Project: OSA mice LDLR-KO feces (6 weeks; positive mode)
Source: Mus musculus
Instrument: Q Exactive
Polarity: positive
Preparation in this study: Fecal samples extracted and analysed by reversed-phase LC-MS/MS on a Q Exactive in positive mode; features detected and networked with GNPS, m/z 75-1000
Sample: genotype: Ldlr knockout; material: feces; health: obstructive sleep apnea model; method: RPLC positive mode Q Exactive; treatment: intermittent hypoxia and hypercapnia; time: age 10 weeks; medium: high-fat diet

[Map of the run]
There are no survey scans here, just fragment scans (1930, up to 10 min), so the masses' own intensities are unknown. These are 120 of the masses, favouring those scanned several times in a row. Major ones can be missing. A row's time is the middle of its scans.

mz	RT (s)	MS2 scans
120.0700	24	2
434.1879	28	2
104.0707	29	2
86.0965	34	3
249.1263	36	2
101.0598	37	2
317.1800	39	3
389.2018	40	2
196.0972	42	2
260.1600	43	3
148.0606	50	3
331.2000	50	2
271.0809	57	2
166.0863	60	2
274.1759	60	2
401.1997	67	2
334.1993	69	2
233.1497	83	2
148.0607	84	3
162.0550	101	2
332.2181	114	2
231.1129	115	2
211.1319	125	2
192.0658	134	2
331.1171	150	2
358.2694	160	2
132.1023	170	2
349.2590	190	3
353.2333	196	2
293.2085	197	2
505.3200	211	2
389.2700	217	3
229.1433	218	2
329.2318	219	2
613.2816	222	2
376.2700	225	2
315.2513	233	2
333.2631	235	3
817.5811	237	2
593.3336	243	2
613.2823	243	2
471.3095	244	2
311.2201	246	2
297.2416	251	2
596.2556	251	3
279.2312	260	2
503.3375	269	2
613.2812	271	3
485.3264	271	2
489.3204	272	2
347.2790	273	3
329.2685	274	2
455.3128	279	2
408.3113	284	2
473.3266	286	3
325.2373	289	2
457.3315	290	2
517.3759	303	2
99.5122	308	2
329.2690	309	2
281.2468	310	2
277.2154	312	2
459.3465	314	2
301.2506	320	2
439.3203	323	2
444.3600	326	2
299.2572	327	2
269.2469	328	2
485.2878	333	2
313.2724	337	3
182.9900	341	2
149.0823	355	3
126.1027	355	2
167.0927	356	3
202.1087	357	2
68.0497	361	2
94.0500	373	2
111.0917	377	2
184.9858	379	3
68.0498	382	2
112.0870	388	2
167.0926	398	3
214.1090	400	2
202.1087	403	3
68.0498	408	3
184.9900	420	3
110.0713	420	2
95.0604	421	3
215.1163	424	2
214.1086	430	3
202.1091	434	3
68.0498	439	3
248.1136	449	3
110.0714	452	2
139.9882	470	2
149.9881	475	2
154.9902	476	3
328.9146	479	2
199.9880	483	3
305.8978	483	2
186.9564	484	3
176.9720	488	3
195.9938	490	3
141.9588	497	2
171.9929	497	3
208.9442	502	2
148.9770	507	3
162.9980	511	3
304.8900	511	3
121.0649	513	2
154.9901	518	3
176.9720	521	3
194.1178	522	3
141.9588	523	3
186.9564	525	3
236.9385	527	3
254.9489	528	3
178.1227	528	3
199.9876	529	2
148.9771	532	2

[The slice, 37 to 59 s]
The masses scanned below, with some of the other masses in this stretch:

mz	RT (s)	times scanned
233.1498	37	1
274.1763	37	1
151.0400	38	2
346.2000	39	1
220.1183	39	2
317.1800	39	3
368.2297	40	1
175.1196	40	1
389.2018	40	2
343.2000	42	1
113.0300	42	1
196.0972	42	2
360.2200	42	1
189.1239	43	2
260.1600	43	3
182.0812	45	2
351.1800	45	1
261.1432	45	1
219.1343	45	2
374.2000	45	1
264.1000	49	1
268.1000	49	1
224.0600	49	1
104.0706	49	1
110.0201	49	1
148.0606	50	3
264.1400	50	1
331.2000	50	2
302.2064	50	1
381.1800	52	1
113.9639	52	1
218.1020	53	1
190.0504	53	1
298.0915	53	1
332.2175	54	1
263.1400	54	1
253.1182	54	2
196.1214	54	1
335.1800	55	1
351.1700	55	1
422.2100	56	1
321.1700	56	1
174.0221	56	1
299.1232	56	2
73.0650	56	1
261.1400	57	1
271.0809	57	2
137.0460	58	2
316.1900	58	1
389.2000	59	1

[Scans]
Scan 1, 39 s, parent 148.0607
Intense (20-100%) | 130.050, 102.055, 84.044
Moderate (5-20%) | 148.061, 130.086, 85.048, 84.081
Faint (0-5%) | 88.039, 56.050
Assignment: Level 2: glutamic acid | C5H9NO4 | [M+H]+ | NC(CCC(=O)O)C(=O)O. (Carboxylic acids and derivatives).
Assigned peaks: 56.050: C3H6N+ (loss of C2H4O4); 84.044: C4H6NO+ (loss of CH2O2 + H2O); 102.055: C4H8NO2+ (loss of CH2O2); 130.050: C5H8NO3+ (loss of H2O); 148.061: precursor

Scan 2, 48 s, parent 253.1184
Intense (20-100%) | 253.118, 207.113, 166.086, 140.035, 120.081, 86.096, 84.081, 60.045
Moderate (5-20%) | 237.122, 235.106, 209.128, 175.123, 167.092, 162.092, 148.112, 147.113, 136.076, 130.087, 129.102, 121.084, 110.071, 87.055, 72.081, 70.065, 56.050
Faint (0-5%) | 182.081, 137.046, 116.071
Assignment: Ser-phe, C12H16N2O4, [M+H]+, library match (level 2). SMILES NC(CO)C(=O)NC(Cc1ccccc1)C(=O)O. Compound class: Organic acids and derivatives / Carboxylic acids and derivatives.
Assigned peaks: 56.050: C3H6N+; 60.045: C2H6NO+; 70.065: C4H8N+; 72.081: C4H10N+; 84.081: C5H10N+; 86.096: C5H12N+; 87.055: C3H7N2O+; 120.081: C8H10N+ phenylalanine immonium; 129.102: C6H13N2O+; 130.087: C6H12NO2+; 136.076: C8H10NO+; 162.092: C10H12NO+ (loss of C2H5NO3); 166.086: C9H12NO2+ (*NC(Cc1ccccc1)C(=O)O); 207.113: C11H15N2O2+ (loss of CH2O2); 235.106: C12H15N2O3+ (loss of H2O); 253.118: precursor

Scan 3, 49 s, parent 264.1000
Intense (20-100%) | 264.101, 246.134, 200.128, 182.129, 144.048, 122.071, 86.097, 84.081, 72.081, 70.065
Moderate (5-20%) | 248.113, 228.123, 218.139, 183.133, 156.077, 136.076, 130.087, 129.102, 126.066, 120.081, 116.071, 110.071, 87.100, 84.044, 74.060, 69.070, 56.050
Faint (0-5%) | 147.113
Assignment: Losses from the precursor: HCl to 228.123. Small ions: 120.081 C8H10N+, 116.071 C5H10NO2+, 86.097 C5H12N+, 84.081 C5H10N+, 84.044 C4H6NO+, 74.060 C3H8NO+, 72.081 C4H10N+, 70.065 C4H8N+, 69.070 C5H9+, 56.050 C3H6N+. Commonly read as 86.097 (leucine or isoleucine immonium), 84.081 (lysine or pipecolate immonium), 70.065 (proline immonium), though other structures fit. No confident formula. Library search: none.

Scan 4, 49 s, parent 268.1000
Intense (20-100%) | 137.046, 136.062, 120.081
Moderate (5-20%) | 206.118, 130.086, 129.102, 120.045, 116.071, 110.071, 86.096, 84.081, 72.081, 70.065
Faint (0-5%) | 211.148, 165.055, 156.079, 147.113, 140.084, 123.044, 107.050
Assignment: Small ions: 120.081 C8H10N+, 116.071 C5H10NO2+, 86.096 C5H12N+, 84.081 C5H10N+, 72.081 C4H10N+, 70.065 C4H8N+. Commonly read as 120.081 (phenylalanine immonium), 84.081 (lysine or pipecolate immonium), though other structures fit. No confident formula. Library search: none.

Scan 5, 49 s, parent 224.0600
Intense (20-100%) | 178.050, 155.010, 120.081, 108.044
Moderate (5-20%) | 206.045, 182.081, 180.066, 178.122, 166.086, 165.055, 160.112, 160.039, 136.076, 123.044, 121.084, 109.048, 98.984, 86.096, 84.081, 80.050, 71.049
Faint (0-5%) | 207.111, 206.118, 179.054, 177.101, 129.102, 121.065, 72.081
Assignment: Small ions: 120.081 C8H10N+, 86.096 C5H12N+, 84.081 C5H10N+, 80.050 C5H6N+. Commonly read as 120.081 (phenylalanine immonium), though other structures fit. No confident formula. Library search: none.

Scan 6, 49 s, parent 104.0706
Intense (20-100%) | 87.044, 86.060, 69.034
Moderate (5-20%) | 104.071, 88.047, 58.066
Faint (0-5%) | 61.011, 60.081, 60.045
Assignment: C4H9NO2, seen as [M+H]+. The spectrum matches gamma-Aminobutyric acid, NCCCC(=O)O (MSI level 2). Alternative with the same formula: 3-aminoisobutanoic acid (CC(CN)C(=O)O).
Assigned peaks: 60.081: C3H10N+ (loss of CO2); 69.034: C4H5O+ (loss of H2O + NH3); 86.060: C4H8NO+ (loss of H2O); 87.044: C4H7O2+ (loss of NH3); 104.071: precursor

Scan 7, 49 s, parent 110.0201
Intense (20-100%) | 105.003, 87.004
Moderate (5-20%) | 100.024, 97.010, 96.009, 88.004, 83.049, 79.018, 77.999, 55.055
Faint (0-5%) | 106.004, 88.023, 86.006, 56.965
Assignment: Reads as inorganic or metal-containing ion. (p = 0.91)

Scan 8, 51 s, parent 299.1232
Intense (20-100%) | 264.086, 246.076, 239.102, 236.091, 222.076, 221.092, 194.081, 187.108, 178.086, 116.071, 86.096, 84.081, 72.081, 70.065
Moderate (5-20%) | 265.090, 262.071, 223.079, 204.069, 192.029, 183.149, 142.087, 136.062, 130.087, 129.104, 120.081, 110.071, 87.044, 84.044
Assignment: Tentative composition C13H19N2O6+. (p = 0.74).
Assigned peaks: 70.065: C4H8N+; 72.081: C4H10N+; 84.044: C4H6NO+; 84.081: C5H10N+; 86.096: C5H12N+; 87.044: C4H7O2+; 116.071: C5H10NO2+; 120.081: C8H10N+; 130.087: C6H12NO2+; 136.062: C7H8N2O+•; 142.087: C7H12NO2+; 178.086: C10H12NO2+; 183.149: C10H19N2O+; 187.108: C8H15N2O3+; 194.081: C10H12NO3+; 221.092: C11H13N2O3+ (loss of C2H6O3); 222.076: C11H12NO4+ (loss of C2H7NO2); 236.091: C12H14NO4+ (loss of CH5NO2); 239.102: C11H15N2O4+ (loss of C2H4O2); 246.076: C13H12NO4+ (loss of 2 H2O + NH3); 264.086: C13H14NO5+ (loss of H2O + NH3)
Candidates for C13H15NO6 [M+NH4]+, with the chance of each: O=C(O)CCc1cc(O)c2n(c1=O)C(C(=O)O)CCC2 0.16; something else 0.84

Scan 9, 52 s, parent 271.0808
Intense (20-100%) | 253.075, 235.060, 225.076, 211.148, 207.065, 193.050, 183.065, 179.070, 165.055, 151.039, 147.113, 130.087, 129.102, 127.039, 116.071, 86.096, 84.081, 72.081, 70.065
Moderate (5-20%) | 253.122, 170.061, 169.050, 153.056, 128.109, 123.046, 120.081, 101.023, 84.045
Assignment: Losses from the precursor: 2 H2O to 235.060, CH2O2 to 225.076, CH2O2 + H2O to 207.065. Small ions: 120.081 C8H10N+, 116.071 C5H10NO2+, 101.023 C4H5O3+, 84.081 C5H10N+, 84.045 C4H6NO+, 70.065 C4H8N+. Commonly read as 120.081 (phenylalanine immonium), 84.081 (lysine or pipecolate immonium), 84.045 (glutamate or glutamine fragment), though other structures fit. No confident formula. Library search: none.

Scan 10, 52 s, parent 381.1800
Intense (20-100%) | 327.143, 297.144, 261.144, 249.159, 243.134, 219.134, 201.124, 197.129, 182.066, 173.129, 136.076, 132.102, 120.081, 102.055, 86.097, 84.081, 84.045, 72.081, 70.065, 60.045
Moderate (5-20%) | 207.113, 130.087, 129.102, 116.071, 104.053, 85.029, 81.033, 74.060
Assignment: Small ions: 120.081 C8H10N+, 116.071 C5H10NO2+, 102.055 C4H8NO2+, 86.097 C5H12N+, 85.029 C4H5O2+, 84.081 C5H10N+, 84.045 C4H6NO+, 74.060 C3H8NO+, 72.081 C4H10N+, 70.065 C4H8N+, 60.045 C2H6NO+. Commonly read as 120.081 (phenylalanine immonium), 86.097 (leucine or isoleucine immonium), 84.081 (lysine or pipecolate immonium), though other structures fit. Tentative formulas, best first: C14H29N4O6S+ 0.17. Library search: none.

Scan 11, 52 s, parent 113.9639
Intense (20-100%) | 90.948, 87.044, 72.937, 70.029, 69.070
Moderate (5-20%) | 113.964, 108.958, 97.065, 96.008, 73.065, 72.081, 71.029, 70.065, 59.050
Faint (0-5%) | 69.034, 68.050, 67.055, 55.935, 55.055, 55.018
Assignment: Probably not a sample metabolite as such: iron adduct ion, FeC2H4NO+. This scan alone may not settle the call. (p = 0.95)

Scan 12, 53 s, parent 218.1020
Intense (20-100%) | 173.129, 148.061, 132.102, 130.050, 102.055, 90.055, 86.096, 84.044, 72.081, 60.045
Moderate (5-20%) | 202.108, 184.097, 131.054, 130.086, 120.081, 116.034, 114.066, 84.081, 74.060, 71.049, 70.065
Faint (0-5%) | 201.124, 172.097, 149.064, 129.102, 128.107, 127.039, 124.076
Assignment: Tentatively 2-(butanoylamino)pentanedioic acid, CCCC(=O)NC(CCC(=O)O)C(=O)O or a related isomer (C9H15NO5, [M+H]+). (p = 0.59).
Assigned peaks: 60.045: C2H6NO+; 70.065: C4H8N+; 71.049: C4H7O+; 72.081: C4H10N+; 74.060: C3H8NO+; 84.044: C4H6NO+; 84.081: C5H10N+; 86.096: C5H12N+; 90.055: C3H8NO2+; 102.055: C4H8NO2+; 116.034: C4H6NO3+; 120.081: C8H10N+; 130.050: C5H8NO3+ (loss of C4H8O2); 130.086: C6H12NO2+ (loss of C3H4O3); 132.102: C6H14NO2+ (loss of C3H2O3); 148.061: C5H10NO4+ (loss of C4H6O)
Candidates for C9H15NO5 [M+H]+, with the chance of each: 2-(butanoylamino)pentanedioic acid, CCCC(=O)NC(CCC(=O)O)C(=O)O 0.32; something else 0.68

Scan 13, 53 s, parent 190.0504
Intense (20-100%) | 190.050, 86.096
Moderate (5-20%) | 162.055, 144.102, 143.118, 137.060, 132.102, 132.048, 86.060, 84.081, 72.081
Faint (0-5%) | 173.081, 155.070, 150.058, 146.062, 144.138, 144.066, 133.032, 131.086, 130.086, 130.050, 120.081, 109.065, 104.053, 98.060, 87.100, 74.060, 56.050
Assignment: Tentative composition C10H8NO3+. The call may need more than this one scan.

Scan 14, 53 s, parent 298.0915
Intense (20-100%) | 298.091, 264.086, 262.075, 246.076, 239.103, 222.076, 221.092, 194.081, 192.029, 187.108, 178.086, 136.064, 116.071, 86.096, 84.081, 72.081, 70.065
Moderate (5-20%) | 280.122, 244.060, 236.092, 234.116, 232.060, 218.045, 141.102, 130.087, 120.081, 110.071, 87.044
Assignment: Tentative composition C13H16NO7+. (p = 0.54).
Assigned peaks: 70.065: C4H8N+; 72.081: C4H10N+; 84.081: C5H10N+; 86.096: C5H12N+; 87.044: C4H7O2+; 116.071: C5H10NO2+; 120.081: C8H10N+; 130.087: C6H12NO2+; 178.086: C10H12NO2+; 192.029: C9H6NO4+; 194.081: C10H12NO3+; 218.045: C11H8NO4+; 222.076: C11H12NO4+ (loss of C2H4O3); 232.060: C12H10NO4+; 236.092: C12H14NO4+ (loss of CH2O3); 244.060: C13H10NO4+ (loss of 3 H2O); 298.091: precursor

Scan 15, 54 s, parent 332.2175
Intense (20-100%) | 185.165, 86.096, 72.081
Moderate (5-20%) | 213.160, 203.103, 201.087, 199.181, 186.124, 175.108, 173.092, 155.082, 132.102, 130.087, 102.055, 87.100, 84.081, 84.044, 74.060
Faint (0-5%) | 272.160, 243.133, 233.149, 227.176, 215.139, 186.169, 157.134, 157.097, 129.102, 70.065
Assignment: Ion C15H30N3O5+, likely [M+H]+ of C15H29N3O5; structure open. (p = 0.93). Likely class: Polypeptides.
Assigned peaks: 70.065: C4H8N+; 72.081: C4H10N+; 74.060: C3H8NO+; 84.044: C4H6NO+; 84.081: C5H10N+; 86.096: C5H12N+; 102.055: C4H8NO2+; 129.102: C6H13N2O+; 130.087: C6H12NO2+; 132.102: C6H14NO2+; 155.082: C7H11N2O2+; 157.097: C7H13N2O2+; 157.134: C8H17N2O+; 173.092: C7H13N2O3+; 175.108: C7H15N2O3+; 185.165: C10H21N2O+; 186.124: C8H16N3O2+; 199.181: C11H23N2O+; 201.087: C8H13N2O4+; 203.103: C8H15N2O4+; 213.160: C11H21N2O2+; 215.139: C10H19N2O3+; 227.176: C12H23N2O2+; 233.149: C10H21N2O4+ (loss of C5H9NO)
Candidates for C15H29N3O5 [M+H]+, with the chance of each: Ile-Ile-Ser, CCC(C)C(N)C(=O)NC(C(=O)NC(CO)C(=O)O)C(C)CC 0.09; Ile-Leu-Ser, CCC(C)C(N)C(=O)NC(CC(C)C)C(=O)NC(CO)C(=O)O 0.08; Leu-Ile-Ser, CCC(C)C(NC(=O)C(N)CC(C)C)C(=O)NC(CO)C(=O)O 0.07; Leu-Leu-Ser, CC(C)CC(N)C(=O)NC(CC(C)C)C(=O)NC(CO)C(=O)O 0.05; something else 0.71

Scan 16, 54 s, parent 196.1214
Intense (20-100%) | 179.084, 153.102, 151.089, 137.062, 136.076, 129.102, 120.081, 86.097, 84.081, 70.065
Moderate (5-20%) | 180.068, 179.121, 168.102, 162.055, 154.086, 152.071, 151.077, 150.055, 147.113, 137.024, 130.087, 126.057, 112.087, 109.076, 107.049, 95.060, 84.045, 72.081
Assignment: Small ions: 151.077 C9H11O2+, 120.081 C8H10N+, 86.097 C5H12N+, 72.081 C4H10N+. Commonly read as 120.081 (phenylalanine immonium), 86.097 (leucine or isoleucine immonium), though other structures fit. No confident formula. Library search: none.

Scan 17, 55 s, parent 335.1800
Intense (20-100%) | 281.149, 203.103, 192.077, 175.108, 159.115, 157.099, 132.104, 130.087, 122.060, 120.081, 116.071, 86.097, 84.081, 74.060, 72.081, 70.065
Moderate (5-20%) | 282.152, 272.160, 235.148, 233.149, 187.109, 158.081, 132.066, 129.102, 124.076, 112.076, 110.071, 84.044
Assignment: Tentative composition C14H27N2O7+. This scan alone may not settle the call. (p = 0.71).
Assigned peaks: 70.065: C4H8N+; 72.081: C4H10N+; 74.060: C3H8NO+; 84.044: C4H6NO+; 84.081: C5H10N+; 86.097: C5H12N+; 112.076: C6H10NO+; 116.071: C5H10NO2+; 120.081: C8H10N+; 122.060: C7H8NO+; 124.076: C7H10NO+; 129.102: C6H13N2O+; 130.087: C6H12NO2+; 132.066: C5H10NO3+; 158.081: C7H12NO3+; 175.108: C7H15N2O3+; 187.109: C8H15N2O3+; 192.077: C11H12O3+•; 203.103: C8H15N2O4+; 233.149: C10H21N2O4+; 281.149: C14H21N2O4+ (loss of 3 H2O)

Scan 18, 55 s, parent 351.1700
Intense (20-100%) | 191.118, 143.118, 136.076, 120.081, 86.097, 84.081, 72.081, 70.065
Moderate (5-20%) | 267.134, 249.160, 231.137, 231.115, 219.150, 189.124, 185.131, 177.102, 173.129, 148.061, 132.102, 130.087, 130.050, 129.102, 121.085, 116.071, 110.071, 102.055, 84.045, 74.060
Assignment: Small ions: 130.050 C5H8NO3+, 120.081 C8H10N+, 116.071 C5H10NO2+, 102.055 C4H8NO2+, 86.097 C5H12N+, 84.081 C5H10N+, 84.045 C4H6NO+, 74.060 C3H8NO+, 72.081 C4H10N+, 70.065 C4H8N+. Commonly read as 120.081 (phenylalanine immonium), 86.097 (leucine or isoleucine immonium), 84.081 (lysine or pipecolate immonium), though other structures fit. Tentative formulas, best first: C21H23N2O3+ 0.49. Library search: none.

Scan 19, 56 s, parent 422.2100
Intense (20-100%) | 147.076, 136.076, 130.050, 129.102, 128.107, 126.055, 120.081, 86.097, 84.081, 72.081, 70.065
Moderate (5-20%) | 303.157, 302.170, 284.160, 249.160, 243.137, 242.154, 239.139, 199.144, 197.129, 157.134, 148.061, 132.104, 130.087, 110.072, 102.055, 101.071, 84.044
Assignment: Small ions: 130.050 C5H8NO3+, 120.081 C8H10N+, 102.055 C4H8NO2+, 101.071 C4H9N2O+, 86.097 C5H12N+, 84.081 C5H10N+, 84.044 C4H6NO+, 72.081 C4H10N+, 70.065 C4H8N+. Commonly read as 120.081 (phenylalanine immonium), 86.097 (leucine or isoleucine immonium), 84.081 (lysine or pipecolate immonium), though other structures fit. Tentative formulas, best first: C21H32N3O4S+ 0.17. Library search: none.

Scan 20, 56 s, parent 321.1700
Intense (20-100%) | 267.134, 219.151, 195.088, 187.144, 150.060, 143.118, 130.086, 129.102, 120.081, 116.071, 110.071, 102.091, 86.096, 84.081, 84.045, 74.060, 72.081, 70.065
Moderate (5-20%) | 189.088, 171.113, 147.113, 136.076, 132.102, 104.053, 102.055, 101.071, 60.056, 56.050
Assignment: Small ions: 120.081 C8H10N+, 116.071 C5H10NO2+, 102.055 C4H8NO2+, 101.071 C4H9N2O+, 86.096 C5H12N+, 84.081 C5H10N+, 84.045 C4H6NO+, 74.060 C3H8NO+, 72.081 C4H10N+, 70.065 C4H8N+, 56.050 C3H6N+. Commonly read as 120.081 (phenylalanine immonium), 86.096 (leucine or isoleucine immonium), 84.081 (lysine or pipecolate immonium), though other structures fit. No confident formula. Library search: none.

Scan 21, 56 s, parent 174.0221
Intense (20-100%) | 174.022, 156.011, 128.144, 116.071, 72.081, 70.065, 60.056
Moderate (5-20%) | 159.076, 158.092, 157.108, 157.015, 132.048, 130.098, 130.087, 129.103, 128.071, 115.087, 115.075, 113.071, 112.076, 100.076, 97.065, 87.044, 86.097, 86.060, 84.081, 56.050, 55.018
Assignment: Losses from the precursor: H2O to 156.011. Small ions: 87.044 C4H7O2+, 86.060 C4H8NO+, 70.065 C4H8N+, 56.050 C3H6N+, 55.018 C3H3O+. Commonly read as 70.065 (proline immonium), though other structures fit. No confident formula. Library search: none.

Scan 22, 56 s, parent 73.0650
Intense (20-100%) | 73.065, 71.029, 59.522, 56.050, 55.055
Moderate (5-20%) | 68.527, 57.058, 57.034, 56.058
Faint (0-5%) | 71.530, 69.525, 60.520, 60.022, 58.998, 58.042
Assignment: Ion C4H9O+, likely [M+H]+ of C4H8O; structure open. (p = 0.99).
Assigned peaks: 55.055: C4H7+ (loss of H2O); 57.034: C3H5O+ (loss of CH4); 73.065: precursor
Candidates for C4H8O [M+H]+, with the chance of each: 2-methylpropanal, CC(C)C=O 0.39; Butanone, CCC(C)=O 0.11; something else 0.50

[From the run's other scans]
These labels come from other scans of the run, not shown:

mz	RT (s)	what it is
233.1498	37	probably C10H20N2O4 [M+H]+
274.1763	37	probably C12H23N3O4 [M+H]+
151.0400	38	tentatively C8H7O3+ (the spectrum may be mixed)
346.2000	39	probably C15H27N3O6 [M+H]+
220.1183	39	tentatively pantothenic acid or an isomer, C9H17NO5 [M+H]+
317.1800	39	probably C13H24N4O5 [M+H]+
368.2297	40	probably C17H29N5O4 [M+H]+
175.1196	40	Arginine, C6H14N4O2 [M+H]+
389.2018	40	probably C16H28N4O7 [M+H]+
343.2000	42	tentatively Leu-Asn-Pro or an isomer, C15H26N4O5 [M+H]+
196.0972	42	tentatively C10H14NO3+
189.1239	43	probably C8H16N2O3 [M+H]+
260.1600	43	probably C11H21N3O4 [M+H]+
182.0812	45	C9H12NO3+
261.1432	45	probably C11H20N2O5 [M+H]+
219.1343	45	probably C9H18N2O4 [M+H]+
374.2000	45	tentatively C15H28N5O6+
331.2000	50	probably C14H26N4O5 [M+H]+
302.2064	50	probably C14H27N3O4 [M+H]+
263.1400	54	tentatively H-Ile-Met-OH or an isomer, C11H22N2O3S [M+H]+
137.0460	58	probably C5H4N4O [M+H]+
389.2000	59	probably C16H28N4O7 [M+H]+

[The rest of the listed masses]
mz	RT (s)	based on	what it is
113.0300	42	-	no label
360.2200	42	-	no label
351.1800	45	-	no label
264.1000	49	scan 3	no label
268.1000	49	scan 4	no label
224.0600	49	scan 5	no label
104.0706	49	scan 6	putatively gamma-Aminobutyric acid or an isomer, C4H9NO2 [M+H]+
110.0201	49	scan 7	probably an inorganic or metal-containing ion
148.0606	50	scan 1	putatively glutamic acid, C5H9NO4 [M+H]+
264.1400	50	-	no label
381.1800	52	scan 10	no label
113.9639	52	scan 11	probably an iron adduct ion
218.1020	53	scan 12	tentatively 2-(butanoylamino)pentanedioic acid or an isomer, C9H15NO5 [M+H]+
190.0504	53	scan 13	tentatively C10H8NO3+
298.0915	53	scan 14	tentatively C13H16NO7+
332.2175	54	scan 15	probably C15H29N3O5 [M+H]+
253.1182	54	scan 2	putatively Ser-phe, C12H16N2O4 [M+H]+
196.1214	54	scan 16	no label
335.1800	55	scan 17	tentatively C14H27N2O7+
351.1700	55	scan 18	no label
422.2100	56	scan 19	no label
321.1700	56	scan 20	no label
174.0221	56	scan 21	no label
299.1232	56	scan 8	tentatively C13H19N2O6+
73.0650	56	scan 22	probably C4H8O [M+H]+
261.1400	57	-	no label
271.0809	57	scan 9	no label
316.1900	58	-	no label